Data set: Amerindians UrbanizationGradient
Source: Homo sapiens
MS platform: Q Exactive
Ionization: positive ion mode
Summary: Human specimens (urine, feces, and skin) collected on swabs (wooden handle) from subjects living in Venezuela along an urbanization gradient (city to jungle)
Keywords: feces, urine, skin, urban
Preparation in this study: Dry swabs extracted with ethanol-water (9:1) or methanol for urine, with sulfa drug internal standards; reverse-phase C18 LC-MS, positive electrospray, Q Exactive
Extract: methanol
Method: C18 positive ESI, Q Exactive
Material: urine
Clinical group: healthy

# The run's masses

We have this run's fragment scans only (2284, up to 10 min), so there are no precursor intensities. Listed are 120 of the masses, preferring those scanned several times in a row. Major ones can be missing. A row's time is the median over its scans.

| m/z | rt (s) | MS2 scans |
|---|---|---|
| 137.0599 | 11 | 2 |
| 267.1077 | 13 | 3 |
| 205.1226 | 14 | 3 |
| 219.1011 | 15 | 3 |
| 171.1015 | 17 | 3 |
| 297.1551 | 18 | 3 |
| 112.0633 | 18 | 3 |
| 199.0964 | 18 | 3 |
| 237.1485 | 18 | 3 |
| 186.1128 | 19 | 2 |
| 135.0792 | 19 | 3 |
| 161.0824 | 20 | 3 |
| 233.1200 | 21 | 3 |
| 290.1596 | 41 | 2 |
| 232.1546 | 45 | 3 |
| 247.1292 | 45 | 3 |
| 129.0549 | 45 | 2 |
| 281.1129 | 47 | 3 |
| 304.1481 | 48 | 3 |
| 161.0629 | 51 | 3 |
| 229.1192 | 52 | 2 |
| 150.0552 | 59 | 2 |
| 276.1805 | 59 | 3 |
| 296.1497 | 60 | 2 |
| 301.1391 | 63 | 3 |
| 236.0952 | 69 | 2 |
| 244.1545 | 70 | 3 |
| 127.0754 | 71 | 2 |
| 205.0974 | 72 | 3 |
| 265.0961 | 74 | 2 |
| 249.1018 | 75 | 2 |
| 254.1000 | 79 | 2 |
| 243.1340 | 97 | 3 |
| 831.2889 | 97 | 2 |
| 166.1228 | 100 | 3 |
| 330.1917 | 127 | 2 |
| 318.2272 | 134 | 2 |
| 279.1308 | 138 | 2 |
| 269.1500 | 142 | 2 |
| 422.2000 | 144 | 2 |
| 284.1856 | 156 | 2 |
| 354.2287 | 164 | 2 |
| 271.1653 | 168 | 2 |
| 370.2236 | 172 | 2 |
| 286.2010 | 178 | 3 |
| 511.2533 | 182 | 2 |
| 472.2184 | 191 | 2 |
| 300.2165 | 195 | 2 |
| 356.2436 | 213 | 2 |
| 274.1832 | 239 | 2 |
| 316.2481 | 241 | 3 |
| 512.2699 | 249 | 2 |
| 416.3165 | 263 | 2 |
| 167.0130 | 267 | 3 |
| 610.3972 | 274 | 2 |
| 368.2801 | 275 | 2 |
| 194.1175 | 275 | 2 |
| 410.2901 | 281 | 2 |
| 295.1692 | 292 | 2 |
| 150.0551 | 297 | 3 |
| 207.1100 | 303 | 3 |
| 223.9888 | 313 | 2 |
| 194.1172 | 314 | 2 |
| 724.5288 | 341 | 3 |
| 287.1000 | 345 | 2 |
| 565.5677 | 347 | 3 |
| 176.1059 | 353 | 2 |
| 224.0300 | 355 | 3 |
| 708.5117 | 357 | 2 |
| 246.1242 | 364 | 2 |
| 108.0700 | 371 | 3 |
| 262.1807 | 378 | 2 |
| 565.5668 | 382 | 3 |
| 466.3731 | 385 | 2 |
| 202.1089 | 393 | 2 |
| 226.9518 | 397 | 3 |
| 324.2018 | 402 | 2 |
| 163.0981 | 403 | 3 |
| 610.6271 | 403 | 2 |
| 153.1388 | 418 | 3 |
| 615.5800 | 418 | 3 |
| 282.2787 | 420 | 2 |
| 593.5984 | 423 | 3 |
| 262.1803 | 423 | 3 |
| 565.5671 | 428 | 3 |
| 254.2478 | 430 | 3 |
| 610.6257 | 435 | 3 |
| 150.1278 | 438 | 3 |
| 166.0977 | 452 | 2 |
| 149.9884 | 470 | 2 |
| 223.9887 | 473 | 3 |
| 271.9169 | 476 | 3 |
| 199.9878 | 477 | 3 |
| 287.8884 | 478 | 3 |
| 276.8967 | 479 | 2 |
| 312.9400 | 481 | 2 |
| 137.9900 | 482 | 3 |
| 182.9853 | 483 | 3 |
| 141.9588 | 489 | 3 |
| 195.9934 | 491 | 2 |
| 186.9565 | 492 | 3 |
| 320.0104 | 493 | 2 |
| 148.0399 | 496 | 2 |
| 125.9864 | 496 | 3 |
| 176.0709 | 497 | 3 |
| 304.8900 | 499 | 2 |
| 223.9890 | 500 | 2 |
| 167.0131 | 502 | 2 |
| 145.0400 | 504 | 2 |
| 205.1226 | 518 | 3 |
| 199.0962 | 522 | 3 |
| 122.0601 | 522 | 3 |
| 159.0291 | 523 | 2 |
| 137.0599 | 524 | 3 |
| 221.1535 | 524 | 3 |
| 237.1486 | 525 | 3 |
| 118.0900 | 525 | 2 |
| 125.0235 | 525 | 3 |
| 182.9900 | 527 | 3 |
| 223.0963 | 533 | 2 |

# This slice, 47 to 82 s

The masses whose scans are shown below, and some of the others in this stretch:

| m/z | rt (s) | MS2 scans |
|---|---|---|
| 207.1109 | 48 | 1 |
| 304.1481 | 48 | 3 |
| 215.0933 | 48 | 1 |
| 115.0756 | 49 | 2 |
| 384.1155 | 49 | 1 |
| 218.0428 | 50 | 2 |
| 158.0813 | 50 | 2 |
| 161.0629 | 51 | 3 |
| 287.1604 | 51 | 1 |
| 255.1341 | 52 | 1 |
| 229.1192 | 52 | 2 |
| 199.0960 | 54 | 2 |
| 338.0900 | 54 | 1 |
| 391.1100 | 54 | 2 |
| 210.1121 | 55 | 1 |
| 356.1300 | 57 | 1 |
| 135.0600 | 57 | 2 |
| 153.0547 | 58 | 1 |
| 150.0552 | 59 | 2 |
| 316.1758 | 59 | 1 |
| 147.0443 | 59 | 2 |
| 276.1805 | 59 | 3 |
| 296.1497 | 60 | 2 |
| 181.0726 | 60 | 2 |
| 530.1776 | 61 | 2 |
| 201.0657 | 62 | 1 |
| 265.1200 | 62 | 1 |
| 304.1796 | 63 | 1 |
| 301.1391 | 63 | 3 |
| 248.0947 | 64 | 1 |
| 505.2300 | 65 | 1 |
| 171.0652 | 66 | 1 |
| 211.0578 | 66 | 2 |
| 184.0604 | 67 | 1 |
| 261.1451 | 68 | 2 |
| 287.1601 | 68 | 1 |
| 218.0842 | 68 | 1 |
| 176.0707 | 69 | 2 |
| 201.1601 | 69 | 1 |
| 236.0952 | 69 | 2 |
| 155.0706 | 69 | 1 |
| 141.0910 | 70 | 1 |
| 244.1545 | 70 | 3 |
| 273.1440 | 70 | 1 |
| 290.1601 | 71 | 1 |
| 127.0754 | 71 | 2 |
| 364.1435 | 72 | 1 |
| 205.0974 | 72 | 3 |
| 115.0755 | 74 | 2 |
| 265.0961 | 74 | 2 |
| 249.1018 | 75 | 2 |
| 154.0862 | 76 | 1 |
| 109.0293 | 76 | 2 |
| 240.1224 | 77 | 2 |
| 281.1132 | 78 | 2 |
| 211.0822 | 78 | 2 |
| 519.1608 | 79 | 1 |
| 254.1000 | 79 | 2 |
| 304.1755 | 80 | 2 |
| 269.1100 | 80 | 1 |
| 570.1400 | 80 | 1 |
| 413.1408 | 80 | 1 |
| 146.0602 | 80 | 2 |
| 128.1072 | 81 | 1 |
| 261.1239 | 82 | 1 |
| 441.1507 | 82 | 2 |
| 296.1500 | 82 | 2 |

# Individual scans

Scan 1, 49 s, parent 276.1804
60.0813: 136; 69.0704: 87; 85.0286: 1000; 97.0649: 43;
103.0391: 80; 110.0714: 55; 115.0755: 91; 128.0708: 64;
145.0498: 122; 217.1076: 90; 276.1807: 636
CAR 6:0;O, C13H25NO5, [M+H]+; acylcarnitine by its class-specific fragments.
Peak assignments: 60.0813 = C3H10N+ | 69.0704 = C5H9+ | 85.0286 = C4H5O2+ (C9H21NO3 lost) | 97.0649 = C6H9O+ (C7H17NO4 lost) | 103.0391 = C4H7O3+ (C9H19NO2 lost) | 115.0755 = C6H11O2+ (C7H15NO3 lost) | 128.0708 = C6H10NO2+ (C7H16O3 lost) | 145.0498 = C6H9O4+ (C7H17NO lost) | 217.1076 = C10H17O5+ (C3H9N lost) | 276.1807 = C13H26NO5+ precursor

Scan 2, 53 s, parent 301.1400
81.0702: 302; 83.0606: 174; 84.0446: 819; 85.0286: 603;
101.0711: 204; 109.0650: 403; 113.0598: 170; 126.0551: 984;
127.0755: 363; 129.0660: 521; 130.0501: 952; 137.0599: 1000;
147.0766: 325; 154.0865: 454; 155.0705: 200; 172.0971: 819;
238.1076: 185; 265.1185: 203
Ion C13H21N2O6+, likely [M+H]+ of C13H20N2O6; structure open. (p = 0.93). Class: Carboxylic acids and derivatives.
Peak assignments: 81.0702 = C6H9+ | 83.0606 = C4H7N2+ | 84.0446 = C4H6NO+ | 85.0286 = C4H5O2+ | 101.0711 = C4H9N2O+ | 109.0650 = C7H9O+ (C6H12N2O5 lost) | 113.0598 = C6H9O2+ (C7H12N2O4 lost) | 126.0551 = C6H8NO2+ (C7H13NO4 lost) | 127.0755 = C7H11O2+ (C6H10N2O4 lost) | 129.0660 = C5H9N2O2+ (C8H12O4 lost) | 130.0501 = C5H8NO3+ (C8H13NO3 lost) | 137.0599 = C8H9O2+ (C5H12N2O4 lost) | 147.0766 = C5H11N2O3+ (C8H10O3 lost) | 154.0865 = C8H12NO2+ (C5H9NO4 lost) | 155.0705 = C8H11O3+ (C5H10N2O3 lost) | 172.0971 = C8H14NO3+ (C5H7NO3 lost) | 238.1076 = C12H16NO4+ (CH5NO2 lost) | 265.1185 = C13H17N2O4+ (2 H2O lost)

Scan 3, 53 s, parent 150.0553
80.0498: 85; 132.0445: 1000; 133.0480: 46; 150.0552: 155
Ion formula C8H8NO2+; adduct and structure open. (p = 1.00).
Peak assignments: 80.0498 = C5H6N+ (C3H2O2 lost) | 132.0445 = C8H6NO+ (H2O lost) | 150.0552 = C8H8NO2+ precursor

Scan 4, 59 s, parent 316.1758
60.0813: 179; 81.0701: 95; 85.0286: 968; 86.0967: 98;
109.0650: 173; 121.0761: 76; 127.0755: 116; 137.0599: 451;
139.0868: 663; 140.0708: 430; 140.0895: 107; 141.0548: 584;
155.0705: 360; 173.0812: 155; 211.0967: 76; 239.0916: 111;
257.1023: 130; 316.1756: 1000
acylcarnitine; CAR 8:2;O2; C15H25NO6; [M+H]+. The places of the oxygens and of any double bond are not determined.
Peak assignments: 60.0813 = C3H10N+ | 81.0701 = C6H9+ | 85.0286 = C4H5O2+ | 86.0967 = C5H12N+ | 109.0650 = C7H9O+ | 127.0755 = C7H11O2+ (C8H15NO4 lost) | 137.0599 = C8H9O2+ (C7H17NO4 lost) | 140.0708 = C7H10NO2+ (C8H16O4 lost) | 141.0548 = C7H9O3+ (C8H17NO3 lost) | 155.0705 = C8H11O3+ (C7H15NO3 lost) | 173.0812 = C8H13O4+ (C7H13NO2 lost) | 211.0967 = C11H15O4+ (C4H11NO2 lost) | 239.0916 = C12H15O5+ | 257.1023 = C12H17O6+ (C3H9N lost) | 316.1756 = C15H26NO6+ precursor

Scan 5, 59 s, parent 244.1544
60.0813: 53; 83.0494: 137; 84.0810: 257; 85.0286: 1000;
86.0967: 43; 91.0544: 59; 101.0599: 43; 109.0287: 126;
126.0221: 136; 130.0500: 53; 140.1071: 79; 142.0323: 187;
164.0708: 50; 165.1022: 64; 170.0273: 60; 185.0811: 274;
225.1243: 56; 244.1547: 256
acylcarnitine; CAR 5:1; C12H21NO4; [M+H]+.
Peak assignments: 60.0813 = C3H10N+ (C9H12O4 lost) | 83.0494 = C5H7O+ (C7H15NO3 lost) | 84.0810 = C5H10N+ (C7H12O4 lost) | 85.0286 = C4H5O2+ (C8H17NO2 lost) | 86.0967 = C5H12N+ (C7H10O4 lost) | 91.0544 = C7H7+ | 101.0599 = C5H9O2+ (C7H13NO2 lost) | 109.0287 = C6H5O2+ | 130.0500 = C5H8NO3+ (C7H14O lost) | 140.1071 = C8H14NO+ (C4H8O3 lost) | 164.0708 = C9H10NO2+ | 185.0811 = C9H13O4+ (C3H9N lost) | 244.1547 = C12H22NO4+ precursor

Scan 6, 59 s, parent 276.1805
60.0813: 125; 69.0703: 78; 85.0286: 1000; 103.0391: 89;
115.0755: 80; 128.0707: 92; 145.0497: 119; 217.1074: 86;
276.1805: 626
Lipid: CAR 6:0;O (C13H25NO5, [M+H]+). Only the carbons, unsaturation and extra oxygens of the chain are known.
Peak assignments: 60.0813 = C3H10N+ | 69.0703 = C5H9+ | 85.0286 = C4H5O2+ (C9H21NO3 lost) | 103.0391 = C4H7O3+ (C9H19NO2 lost) | 115.0755 = C6H11O2+ (C7H15NO3 lost) | 128.0707 = C6H10NO2+ (C7H16O3 lost) | 145.0497 = C6H9O4+ (C7H17NO lost) | 217.1074 = C10H17O5+ (C3H9N lost) | 276.1805 = C13H26NO5+ precursor

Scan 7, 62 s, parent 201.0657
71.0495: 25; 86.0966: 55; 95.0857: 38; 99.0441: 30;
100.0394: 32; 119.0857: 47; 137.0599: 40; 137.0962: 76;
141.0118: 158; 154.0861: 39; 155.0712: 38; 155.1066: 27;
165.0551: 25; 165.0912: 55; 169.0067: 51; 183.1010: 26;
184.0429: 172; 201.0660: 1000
By mass alone: 155.0712 C8H11O3+, 95.0857 C7H11+, 71.0495 C4H7O+.

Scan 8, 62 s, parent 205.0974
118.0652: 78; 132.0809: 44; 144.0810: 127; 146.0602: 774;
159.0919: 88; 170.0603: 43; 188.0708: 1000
Putatively Tryptophan (C11H12N2O2, [M+H]+): NC(Cc1c[nH]c2ccccc12)C(=O)O Could also be O=C(O)CNCc1c[nH]c2ccccc12. Class: Indoles and derivatives.
Peak assignments: 118.0652 = C8H8N+ (C3H5NO2 lost) | 132.0809 = C9H10N+ (C2H3NO2 lost) | 144.0810 = C10H10N+ (CH3NO2 lost) | 146.0602 = C9H8NO+ (C2H5NO lost) | 159.0919 = C10H11N2+ (CH2O2 lost) | 170.0603 = C11H8NO+ (H2O + NH3 lost) | 188.0708 = C11H10NO2+ (NH3 lost)

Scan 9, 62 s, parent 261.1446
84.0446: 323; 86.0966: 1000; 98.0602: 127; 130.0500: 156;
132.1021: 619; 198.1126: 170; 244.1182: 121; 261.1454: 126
Neutral formula C11H20N2O5 ([M+H]+); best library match gamma-Glutamylleucine, SMILES CC(C)CC(N=C(O)CCC(N)C(=O)O)C(=O)O. Isomers are not excluded. (Carboxylic acids and derivatives).
Peak assignments: 84.0446 = C4H6NO+ (C7H15NO4 lost) | 86.0966 = C5H12N+ (C6H9NO5 lost) | 130.0500 = C5H8NO3+ (C6H13NO2 lost) | 132.1021 = C6H14NO2+ (C5H7NO3 lost) | 198.1126 = C10H16NO3+ (CH5NO2 lost) | 244.1182 = C11H18NO5+ (NH3 lost) | 261.1454 = C11H21N2O5+ precursor

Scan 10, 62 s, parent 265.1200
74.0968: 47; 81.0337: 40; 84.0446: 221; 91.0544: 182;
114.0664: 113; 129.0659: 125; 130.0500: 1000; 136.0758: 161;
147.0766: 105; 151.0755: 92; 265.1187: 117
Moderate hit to Phenylacetylglutamine, O=C(N)CCC(NC(=O)Cc1ccccc1)C(=O)O; C13H16N2O4 as [M+H]+. The formula is firmer than the structure. (Organic acids and derivatives > Carboxylic acids and derivatives).
Peak assignments: 84.0446 = C4H6NO+ (C9H11NO3 lost) | 91.0544 = C7H7+ (C6H10N2O4 lost) | 129.0659 = C5H9N2O2+ (C8H8O2 lost) | 130.0500 = C5H8NO3+ (C8H9NO lost) | 136.0758 = C8H10NO+ (C5H7NO3 lost) | 147.0766 = C5H11N2O3+ (C8H6O lost) | 265.1187 = C13H17N2O4+ precursor

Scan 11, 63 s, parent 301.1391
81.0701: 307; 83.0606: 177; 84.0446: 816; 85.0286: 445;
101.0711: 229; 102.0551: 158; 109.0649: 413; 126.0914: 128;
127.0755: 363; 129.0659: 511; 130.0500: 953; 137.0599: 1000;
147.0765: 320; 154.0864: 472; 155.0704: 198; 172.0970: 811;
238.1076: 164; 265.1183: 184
Ion formula C13H21N2O6+; adduct and structure open. (p = 1.00). Class: Carboxylic acids and derivatives.
Peak assignments: 81.0701 = C6H9+ | 83.0606 = C4H7N2+ | 84.0446 = C4H6NO+ | 85.0286 = C4H5O2+ | 101.0711 = C4H9N2O+ | 102.0551 = C4H8NO2+ (C9H13NO4 lost) | 109.0649 = C7H9O+ (C6H12N2O5 lost) | 126.0914 = C7H12NO+ (C6H9NO5 lost) | 127.0755 = C7H11O2+ (C6H10N2O4 lost) | 129.0659 = C5H9N2O2+ (C8H12O4 lost) | 130.0500 = C5H8NO3+ (C8H13NO3 lost) | 137.0599 = C8H9O2+ (C5H12N2O4 lost) | 147.0765 = C5H11N2O3+ (C8H10O3 lost) | 154.0864 = C8H12NO2+ (C5H9NO4 lost) | 155.0704 = C8H11O3+ (C5H10N2O3 lost) | 172.0970 = C8H14NO3+ (C5H7NO3 lost) | 238.1076 = C12H16NO4+ (CH5NO2 lost) | 265.1183 = C13H17N2O4+ (2 H2O lost)

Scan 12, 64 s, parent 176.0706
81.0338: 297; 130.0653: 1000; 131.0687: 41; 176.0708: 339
Ion formula C10H10NO2+; adduct and structure open. (p = 0.99). Class: Indoles and derivatives.
Peak assignments: 81.0338 = C5H5O+ (C5H5NO lost) | 130.0653 = C9H8N+ (CH2O2 lost) | 176.0708 = C10H10NO2+ precursor

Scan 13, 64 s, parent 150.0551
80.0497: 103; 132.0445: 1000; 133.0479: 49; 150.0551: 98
Ion formula C8H8NO2+; adduct and structure open. (p = 1.00).
Peak assignments: 80.0497 = C5H6N+ (C3H2O2 lost) | 132.0445 = C8H6NO+ (H2O lost) | 150.0551 = C8H8NO2+ precursor

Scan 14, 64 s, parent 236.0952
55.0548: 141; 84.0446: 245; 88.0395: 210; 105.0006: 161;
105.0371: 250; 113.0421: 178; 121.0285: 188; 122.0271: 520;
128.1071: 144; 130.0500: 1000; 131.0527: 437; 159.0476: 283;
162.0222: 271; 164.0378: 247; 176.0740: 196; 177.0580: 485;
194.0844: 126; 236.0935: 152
Ion C9H18NO4S+, likely [M+H]+ of C9H17NO4S; structure open. (p = 0.98). Class: Carboxylic acids and derivatives.
Peak assignments: 55.0548 = C4H7+ (C5H11NO4S lost) | 84.0446 = C4H6NO+ (C5H12O3S lost) | 88.0395 = C3H6NO2+ (C6H12O2S lost) | 105.0006 = C3H5O2S+ (C6H13NO2 lost) | 105.0371 = C4H9OS+ (C5H9NO3 lost) | 113.0421 = C6H9S+ (C3H9NO4 lost) | 121.0285 = C7H5O2+ | 122.0271 = C3H8NO2S+ (C6H10O2 lost) | 128.1071 = C7H14NO+ (C2H4O3S lost) | 130.0500 = C5H8NO3+ (C4H10OS lost) | 159.0476 = C7H11O2S+ (C2H7NO2 lost) | 162.0222 = C5H8NO3S+ (C4H10O lost) | 164.0378 = C5H10NO3S+ (C4H8O lost) | 176.0740 = C7H14NO2S+ (C2H4O2 lost) | 177.0580 = C7H13O3S+ (C2H5NO lost) | 194.0844 = C7H16NO3S+ (C2H2O lost) | 236.0935 = C9H18NO4S+ precursor
Candidates for C9H17NO4S [M+H]+, with the chance of each: 2-acetamido-3-(4-hydroxybutan-2-ylsulfanyl)propanoic acid, CC(=O)NC(CSC(C)CCO)C(=O)O 0.12 | CC(=O)NC(CSCC(C)CO)C(=O)O 0.05 | other 0.83

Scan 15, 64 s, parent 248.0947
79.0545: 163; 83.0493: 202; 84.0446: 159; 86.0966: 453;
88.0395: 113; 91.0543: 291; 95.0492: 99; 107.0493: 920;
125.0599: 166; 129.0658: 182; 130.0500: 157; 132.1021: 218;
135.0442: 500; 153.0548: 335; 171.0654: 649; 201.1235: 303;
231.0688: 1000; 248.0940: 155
Ion formula C10H18NO4S+; adduct and structure open. (p = 0.97).
Peak assignments: 79.0545 = C6H7+ (C4H11NO4S lost) | 83.0493 = C5H7O+ (C5H11NO3S lost) | 91.0543 = C7H7+ | 95.0492 = C6H7O+ (C4H11NO3S lost) | 107.0493 = C7H7O+ | 125.0599 = C7H9O2+ (C3H9NO2S lost) | 135.0442 = C8H7O2+ | 153.0548 = C8H9O3+ | 171.0654 = C8H11O4+ (C2H7NS lost) | 231.0688 = C10H15O4S+ (NH3 lost) | 248.0940 = C10H18NO4S+ precursor

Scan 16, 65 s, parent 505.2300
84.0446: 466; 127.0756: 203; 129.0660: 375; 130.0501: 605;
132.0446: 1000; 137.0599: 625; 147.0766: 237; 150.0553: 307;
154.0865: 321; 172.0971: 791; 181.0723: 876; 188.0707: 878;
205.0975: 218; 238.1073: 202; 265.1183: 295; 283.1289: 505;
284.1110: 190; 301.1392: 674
Ion C24H33N4O8+, likely [M+H]+ of C24H32N4O8; structure open. (p = 0.94). Class: Carboxylic acids and derivatives.
Peak assignments: 84.0446 = C4H6NO+ | 127.0756 = C7H11O2+ | 129.0660 = C5H9N2O2+ | 130.0501 = C5H8NO3+ | 132.0446 = C8H6NO+ | 137.0599 = C8H9O2+ | 147.0766 = C5H11N2O3+ | 150.0553 = C8H8NO2+ | 154.0865 = C8H12NO2+ | 172.0971 = C8H14NO3+ | 181.0723 = C7H9N4O2+ | 188.0707 = C11H10NO2+ | 205.0975 = C11H13N2O2+ | 238.1073 = C12H16NO4+ | 265.1183 = C13H17N2O4+ | 283.1289 = C13H19N2O5+ | 284.1110 = C11H16N4O5+• | 301.1392 = C13H21N2O6+

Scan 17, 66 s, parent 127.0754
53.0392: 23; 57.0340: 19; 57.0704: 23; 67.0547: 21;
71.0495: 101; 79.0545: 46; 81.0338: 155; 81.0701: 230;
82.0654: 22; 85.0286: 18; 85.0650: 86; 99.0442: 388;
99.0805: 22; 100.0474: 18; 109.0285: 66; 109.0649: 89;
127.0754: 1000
Ion formula C7H11O2+; adduct and structure open. (p = 1.00).
Peak assignments: 53.0392 = C4H5+ (C3H6O2 lost) | 57.0340 = C3H5O+ (C4H6O lost) | 57.0704 = C4H9+ (C3H2O2 lost) | 67.0547 = C5H7+ (C2H4O2 lost) | 71.0495 = C4H7O+ (C3H4O lost) | 79.0545 = C6H7+ (CH4O2 lost) | 81.0338 = C5H5O+ (C2H6O lost) | 81.0701 = C6H9+ (CH2O2 lost) | 85.0286 = C4H5O2+ (C3H6 lost) | 85.0650 = C5H9O+ (C2H2O lost) | 99.0442 = C5H7O2+ (C2H4 lost) | 99.0805 = C6H11O+ (CO lost) | 109.0649 = C7H9O+ (H2O lost) | 127.0754 = C7H11O2+ precursor

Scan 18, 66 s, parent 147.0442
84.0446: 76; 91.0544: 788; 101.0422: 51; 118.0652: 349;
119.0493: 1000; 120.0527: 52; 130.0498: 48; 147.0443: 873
Ion formula C9H7O2+; adduct and structure open. (p = 1.00).
Peak assignments: 91.0544 = C7H7+ (C2O2 lost) | 119.0493 = C8H7O+ (CO lost) | 147.0443 = C9H7O2+ precursor

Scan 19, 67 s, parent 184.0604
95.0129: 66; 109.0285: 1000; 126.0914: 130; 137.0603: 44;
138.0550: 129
Ion C8H10NO4+, likely [M+H]+ of C8H9NO4; structure open. (p = 0.97). Class: Carboxylic acids and derivatives.
Peak assignments: 95.0129 = C5H3O2+ (C3H7NO2 lost) | 109.0285 = C6H5O2+ (C2H5NO2 lost) | 138.0550 = C7H8NO2+ (CH2O2 lost)

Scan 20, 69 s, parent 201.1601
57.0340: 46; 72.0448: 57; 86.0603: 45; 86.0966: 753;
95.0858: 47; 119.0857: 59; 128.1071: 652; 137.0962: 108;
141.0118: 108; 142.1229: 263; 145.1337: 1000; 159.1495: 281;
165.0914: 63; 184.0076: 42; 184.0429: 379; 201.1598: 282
[M+H]+ of C10H20N2O2; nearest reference CCC(=O)NCCCCCNC(C)=O, or a close isomer.
Peak assignments: 57.0340 = C3H5O+ (C7H16N2O lost) | 72.0448 = C3H6NO+ (C7H15NO lost) | 86.0603 = C4H8NO+ (C6H13NO lost) | 86.0966 = C5H12N+ (C5H9NO2 lost) | 128.1071 = C7H14NO+ (C3H7NO lost) | 142.1229 = C8H16NO+ (C2H5NO lost) | 145.1337 = C7H17N2O+ (C3H4O lost) | 159.1495 = C8H19N2O+ (C2H2O lost) | 201.1598 = C10H21N2O2+ precursor

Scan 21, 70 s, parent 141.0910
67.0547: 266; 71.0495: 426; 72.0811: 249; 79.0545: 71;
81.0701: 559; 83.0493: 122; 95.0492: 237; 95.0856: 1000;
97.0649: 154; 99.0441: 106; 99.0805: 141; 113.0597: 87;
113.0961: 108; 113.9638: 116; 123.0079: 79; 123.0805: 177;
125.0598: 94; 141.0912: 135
Ion formula C8H13O2+; adduct and structure open. (p = 1.00).
Peak assignments: 67.0547 = C5H7+ (C3H6O2 lost) | 71.0495 = C4H7O+ (C4H6O lost) | 79.0545 = C6H7+ (C2H6O2 lost) | 81.0701 = C6H9+ (C2H4O2 lost) | 83.0493 = C5H7O+ (C3H6O lost) | 95.0492 = C6H7O+ (C2H6O lost) | 95.0856 = C7H11+ (CH2O2 lost) | 97.0649 = C6H9O+ (C2H4O lost) | 99.0441 = C5H7O2+ (C3H6 lost) | 99.0805 = C6H11O+ (C2H2O lost) | 113.0597 = C6H9O2+ (C2H4 lost) | 113.0961 = C7H13O+ (CO lost) | 123.0805 = C8H11O+ (H2O lost) | 125.0598 = C7H9O2+ (CH4 lost) | 141.0912 = C8H13O2+ precursor

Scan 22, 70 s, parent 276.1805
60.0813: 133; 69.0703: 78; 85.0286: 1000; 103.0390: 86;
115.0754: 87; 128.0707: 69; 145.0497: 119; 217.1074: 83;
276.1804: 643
[M+H]+ of CAR 6:0;O, C13H25NO5 (rule-based lipid annotation).
Peak assignments: 60.0813 = C3H10N+ | 69.0703 = C5H9+ | 85.0286 = C4H5O2+ (C9H21NO3 lost) | 103.0390 = C4H7O3+ (C9H19NO2 lost) | 115.0754 = C6H11O2+ (C7H15NO3 lost) | 128.0707 = C6H10NO2+ (C7H16O3 lost) | 145.0497 = C6H9O4+ (C7H17NO lost) | 217.1074 = C10H17O5+ (C3H9N lost) | 276.1804 = C13H26NO5+ precursor

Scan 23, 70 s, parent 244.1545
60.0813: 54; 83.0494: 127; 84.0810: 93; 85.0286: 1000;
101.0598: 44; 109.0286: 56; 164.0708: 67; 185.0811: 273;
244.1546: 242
Ion formula C12H22NO4+; adduct and structure open. (p = 1.00). Class: Fatty Acyls.
Peak assignments: 60.0813 = C3H10N+ (C9H12O4 lost) | 83.0494 = C5H7O+ (C7H15NO3 lost) | 84.0810 = C5H10N+ (C7H12O4 lost) | 85.0286 = C4H5O2+ (C8H17NO2 lost) | 101.0598 = C5H9O2+ (C7H13NO2 lost) | 109.0286 = C6H5O2+ | 164.0708 = C9H10NO2+ | 185.0811 = C9H13O4+ (C3H9N lost) | 244.1546 = C12H22NO4+ precursor

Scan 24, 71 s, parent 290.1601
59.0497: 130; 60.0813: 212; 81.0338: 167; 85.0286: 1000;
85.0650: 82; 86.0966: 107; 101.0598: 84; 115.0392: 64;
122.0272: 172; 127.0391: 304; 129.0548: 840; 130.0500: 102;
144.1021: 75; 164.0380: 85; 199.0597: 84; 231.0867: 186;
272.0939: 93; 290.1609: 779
CAR 6:1;O2, C13H23NO6, [M+H]+; acylcarnitine by its class-specific fragments. Only the carbons, unsaturation and extra oxygens of the chain are known.
Peak assignments: 59.0497 = C3H7O+ | 60.0813 = C3H10N+ | 81.0338 = C5H5O+ | 85.0286 = C4H5O2+ | 85.0650 = C5H9O+ | 86.0966 = C5H12N+ | 101.0598 = C5H9O2+ (C8H15NO4 lost) | 115.0392 = C5H7O3+ (C8H17NO3 lost) | 127.0391 = C6H7O3+ (C7H17NO3 lost) | 129.0548 = C6H9O3+ (C7H15NO3 lost) | 130.0500 = C5H8NO3+ (C8H16O3 lost) | 144.1021 = C7H14NO2+ (C6H10O4 lost) | 231.0867 = C10H15O6+ (C3H9N lost) | 290.1609 = C13H24NO6+ precursor

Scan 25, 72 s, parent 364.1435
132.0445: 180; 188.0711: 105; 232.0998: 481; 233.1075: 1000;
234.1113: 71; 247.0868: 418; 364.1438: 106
Ion C24H18N3O+, likely [M+H]+ of C24H17N3O; structure open. (p = 0.98). Class: Indoles and derivatives.
Peak assignments: 132.0445 = C8H6NO+ | 232.0998 = C16H12N2+• | 233.1075 = C16H13N2+ (C8H5NO lost) | 247.0868 = C16H11N2O+ (C8H7N lost) | 364.1438 = C24H18N3O+ precursor

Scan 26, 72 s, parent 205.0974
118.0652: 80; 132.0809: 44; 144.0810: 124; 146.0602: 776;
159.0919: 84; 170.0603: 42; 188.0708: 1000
[M+H]+ of Tryptophan (C11H12N2O2); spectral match. NC(Cc1c[nH]c2ccccc12)C(=O)O The spectrum does not separate it from O=C(O)CNCc1c[nH]c2ccccc12. Compound class: Organoheterocyclic compounds / Indoles and derivatives.
Peak assignments: 118.0652 = C8H8N+ (C3H5NO2 lost) | 132.0809 = C9H10N+ (C2H3NO2 lost) | 144.0810 = C10H10N+ (CH3NO2 lost) | 146.0602 = C9H8NO+ (C2H5NO lost) | 159.0919 = C10H11N2+ (CH2O2 lost) | 170.0603 = C11H8NO+ (H2O + NH3 lost) | 188.0708 = C11H10NO2+ (NH3 lost)

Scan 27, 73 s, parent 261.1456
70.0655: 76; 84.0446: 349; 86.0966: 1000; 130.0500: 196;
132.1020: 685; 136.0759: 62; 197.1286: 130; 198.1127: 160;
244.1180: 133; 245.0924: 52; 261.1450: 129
C11H20N2O5, seen as [M+H]+. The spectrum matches gamma-Glutamylleucine, CC(C)CC(N=C(O)CCC(N)C(=O)O)C(=O)O (MSI level 2). A positional isomer or stereoisomer could give the same spectrum. Compound class: Organic acids and derivatives / Carboxylic acids and derivatives.
Peak assignments: 84.0446 = C4H6NO+ (C7H15NO4 lost) | 86.0966 = C5H12N+ (C6H9NO5 lost) | 130.0500 = C5H8NO3+ (C6H13NO2 lost) | 132.1020 = C6H14NO2+ (C5H7NO3 lost) | 198.1127 = C10H16NO3+ (CH5NO2 lost) | 244.1180 = C11H18NO5+ (NH3 lost) | 261.1450 = C11H21N2O5+ precursor

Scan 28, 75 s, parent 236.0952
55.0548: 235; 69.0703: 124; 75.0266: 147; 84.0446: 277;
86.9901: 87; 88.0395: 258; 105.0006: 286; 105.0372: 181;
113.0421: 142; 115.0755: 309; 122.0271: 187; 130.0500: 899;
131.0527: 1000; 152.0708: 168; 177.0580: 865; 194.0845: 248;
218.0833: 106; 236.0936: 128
Ion C9H18NO4S+, likely [M+H]+ of C9H17NO4S; structure open. (p = 0.99). Class: Carboxylic acids and derivatives.
Peak assignments: 55.0548 = C4H7+ (C5H11NO4S lost) | 69.0703 = C5H9+ (C4H9NO4S lost) | 75.0266 = C3H7S+ (C6H11NO4 lost) | 84.0446 = C4H6NO+ (C5H12O3S lost) | 86.9901 = C3H3OS+ (C6H15NO3 lost) | 88.0395 = C3H6NO2+ (C6H12O2S lost) | 105.0006 = C3H5O2S+ (C6H13NO2 lost) | 105.0372 = C4H9OS+ (C5H9NO3 lost) | 113.0421 = C6H9S+ (C3H9NO4 lost) | 115.0755 = C6H11O2+ (C3H7NO2S lost) | 122.0271 = C3H8NO2S+ (C6H10O2 lost) | 130.0500 = C5H8NO3+ (C4H10OS lost) | 131.0527 = C6H11OS+ (C3H7NO3 lost) | 152.0708 = C8H10NO2+ | 177.0580 = C7H13O3S+ (C2H5NO lost) | 194.0845 = C7H16NO3S+ (C2H2O lost) | 236.0936 = C9H18NO4S+ precursor
Candidates for C9H17NO4S [M+H]+, with the chance of each: 2-acetamido-3-(4-hydroxybutan-2-ylsulfanyl)propanoic acid, CC(=O)NC(CSC(C)CCO)C(=O)O 0.12 | CC(=O)NC(CSCC(C)CO)C(=O)O 0.05 | other 0.83

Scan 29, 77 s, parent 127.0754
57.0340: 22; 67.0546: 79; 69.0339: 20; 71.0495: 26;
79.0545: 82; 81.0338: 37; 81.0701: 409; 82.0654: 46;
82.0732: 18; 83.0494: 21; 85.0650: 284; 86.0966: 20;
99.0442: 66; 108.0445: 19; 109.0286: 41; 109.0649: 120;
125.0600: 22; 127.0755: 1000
Ion formula C7H11O2+; adduct and structure open. (p = 1.00).
Peak assignments: 57.0340 = C3H5O+ (C4H6O lost) | 67.0546 = C5H7+ (C2H4O2 lost) | 69.0339 = C4H5O+ (C3H6O lost) | 71.0495 = C4H7O+ (C3H4O lost) | 79.0545 = C6H7+ (CH4O2 lost) | 81.0338 = C5H5O+ (C2H6O lost) | 81.0701 = C6H9+ (CH2O2 lost) | 83.0494 = C5H7O+ (C2H4O lost) | 85.0650 = C5H9O+ (C2H2O lost) | 99.0442 = C5H7O2+ (C2H4 lost) | 109.0649 = C7H9O+ (H2O lost) | 127.0755 = C7H11O2+ precursor

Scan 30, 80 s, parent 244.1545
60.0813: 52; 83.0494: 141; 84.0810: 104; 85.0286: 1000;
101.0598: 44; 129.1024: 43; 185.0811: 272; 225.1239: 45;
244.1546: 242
Ion formula C12H22NO4+; adduct and structure open. (p = 1.00). Class: Fatty Acyls.
Peak assignments: 60.0813 = C3H10N+ (C9H12O4 lost) | 83.0494 = C5H7O+ (C7H15NO3 lost) | 84.0810 = C5H10N+ (C7H12O4 lost) | 85.0286 = C4H5O2+ (C8H17NO2 lost) | 101.0598 = C5H9O2+ (C7H13NO2 lost) | 185.0811 = C9H13O4+ (C3H9N lost) | 244.1546 = C12H22NO4+ precursor

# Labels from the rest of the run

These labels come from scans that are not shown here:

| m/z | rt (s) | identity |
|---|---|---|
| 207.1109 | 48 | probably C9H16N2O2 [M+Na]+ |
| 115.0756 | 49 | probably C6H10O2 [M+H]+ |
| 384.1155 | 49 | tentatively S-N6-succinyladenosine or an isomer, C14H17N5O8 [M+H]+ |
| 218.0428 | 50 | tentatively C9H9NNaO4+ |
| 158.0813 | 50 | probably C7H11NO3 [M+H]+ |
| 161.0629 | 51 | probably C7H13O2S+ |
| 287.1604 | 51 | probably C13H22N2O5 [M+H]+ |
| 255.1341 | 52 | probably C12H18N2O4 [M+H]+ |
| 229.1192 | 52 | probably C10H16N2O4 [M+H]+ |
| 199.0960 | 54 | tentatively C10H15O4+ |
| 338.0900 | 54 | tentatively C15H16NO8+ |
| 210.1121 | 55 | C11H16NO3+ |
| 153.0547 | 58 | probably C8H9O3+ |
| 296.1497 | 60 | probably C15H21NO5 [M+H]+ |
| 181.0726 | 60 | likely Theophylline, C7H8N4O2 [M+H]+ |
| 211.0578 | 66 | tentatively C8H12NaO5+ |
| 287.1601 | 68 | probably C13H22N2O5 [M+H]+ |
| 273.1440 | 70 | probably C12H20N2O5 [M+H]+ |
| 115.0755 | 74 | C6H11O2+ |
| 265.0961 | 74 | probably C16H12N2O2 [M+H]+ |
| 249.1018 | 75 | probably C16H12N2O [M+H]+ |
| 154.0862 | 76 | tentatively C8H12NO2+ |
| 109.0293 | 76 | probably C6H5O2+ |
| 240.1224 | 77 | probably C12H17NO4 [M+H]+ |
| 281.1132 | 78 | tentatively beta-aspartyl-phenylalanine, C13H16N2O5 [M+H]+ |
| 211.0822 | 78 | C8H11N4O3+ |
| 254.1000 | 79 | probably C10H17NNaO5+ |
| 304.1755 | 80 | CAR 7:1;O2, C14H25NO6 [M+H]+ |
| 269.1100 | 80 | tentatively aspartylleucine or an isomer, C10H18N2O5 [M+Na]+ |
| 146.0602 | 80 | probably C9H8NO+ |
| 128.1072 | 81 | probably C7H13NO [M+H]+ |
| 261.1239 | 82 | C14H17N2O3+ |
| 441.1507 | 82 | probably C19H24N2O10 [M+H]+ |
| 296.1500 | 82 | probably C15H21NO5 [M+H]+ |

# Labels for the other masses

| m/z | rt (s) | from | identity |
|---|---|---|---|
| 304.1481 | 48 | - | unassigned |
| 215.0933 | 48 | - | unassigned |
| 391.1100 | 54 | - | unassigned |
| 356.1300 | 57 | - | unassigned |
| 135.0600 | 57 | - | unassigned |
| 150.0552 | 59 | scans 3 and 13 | C8H8NO2+ |
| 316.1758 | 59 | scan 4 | CAR 8:2;O2, C15H25NO6 [M+H]+ |
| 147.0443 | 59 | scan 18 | C9H7O2+ |
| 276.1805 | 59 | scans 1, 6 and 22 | CAR 6:0;O, C13H25NO5 [M+H]+ |
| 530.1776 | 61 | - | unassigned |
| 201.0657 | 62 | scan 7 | unassigned |
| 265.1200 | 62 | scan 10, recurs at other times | tentatively Phenylacetylglutamine or an isomer, C13H16N2O4 [M+H]+ (perhaps background, or a peak's tail) |
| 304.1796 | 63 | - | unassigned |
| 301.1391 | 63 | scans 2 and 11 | probably C13H20N2O6 [M+H]+ |
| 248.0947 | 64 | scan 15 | C10H18NO4S+ |
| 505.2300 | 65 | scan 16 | probably C24H32N4O8 [M+H]+ |
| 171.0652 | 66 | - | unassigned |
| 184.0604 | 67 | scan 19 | probably C8H9NO4 [M+H]+ |
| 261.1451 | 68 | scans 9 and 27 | putatively gamma-Glutamylleucine or an isomer, C11H20N2O5 [M+H]+ |
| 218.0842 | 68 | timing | probably [M+H-H2O]+ of the molecule that gives 236.0952 (C9H17NO4S) |
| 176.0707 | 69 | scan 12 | C10H10NO2+ |
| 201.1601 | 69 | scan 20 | tentatively CCC(=O)NCCCCCNC(C)=O or an isomer, C10H20N2O2 [M+H]+ |
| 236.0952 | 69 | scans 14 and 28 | probably C9H17NO4S [M+H]+ |
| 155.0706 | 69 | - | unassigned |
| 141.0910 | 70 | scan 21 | C8H13O2+ |
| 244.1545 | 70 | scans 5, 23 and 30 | CAR 5:1, C12H21NO4 [M+H]+ |
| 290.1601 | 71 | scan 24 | CAR 6:1;O2, C13H23NO6 [M+H]+ |
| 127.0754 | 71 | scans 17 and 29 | C7H11O2+ |
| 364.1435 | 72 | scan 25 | probably C24H17N3O [M+H]+ |
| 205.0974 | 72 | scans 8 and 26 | putatively Tryptophan or an isomer, C11H12N2O2 [M+H]+ |
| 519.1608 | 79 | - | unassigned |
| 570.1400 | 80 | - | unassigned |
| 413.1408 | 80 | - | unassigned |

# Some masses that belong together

- At 69 s, 2 masses probably come from one molecule, C9H17NO4S: 236.0952 [M+H]+ and 218.0842 [M+H-H2O]+.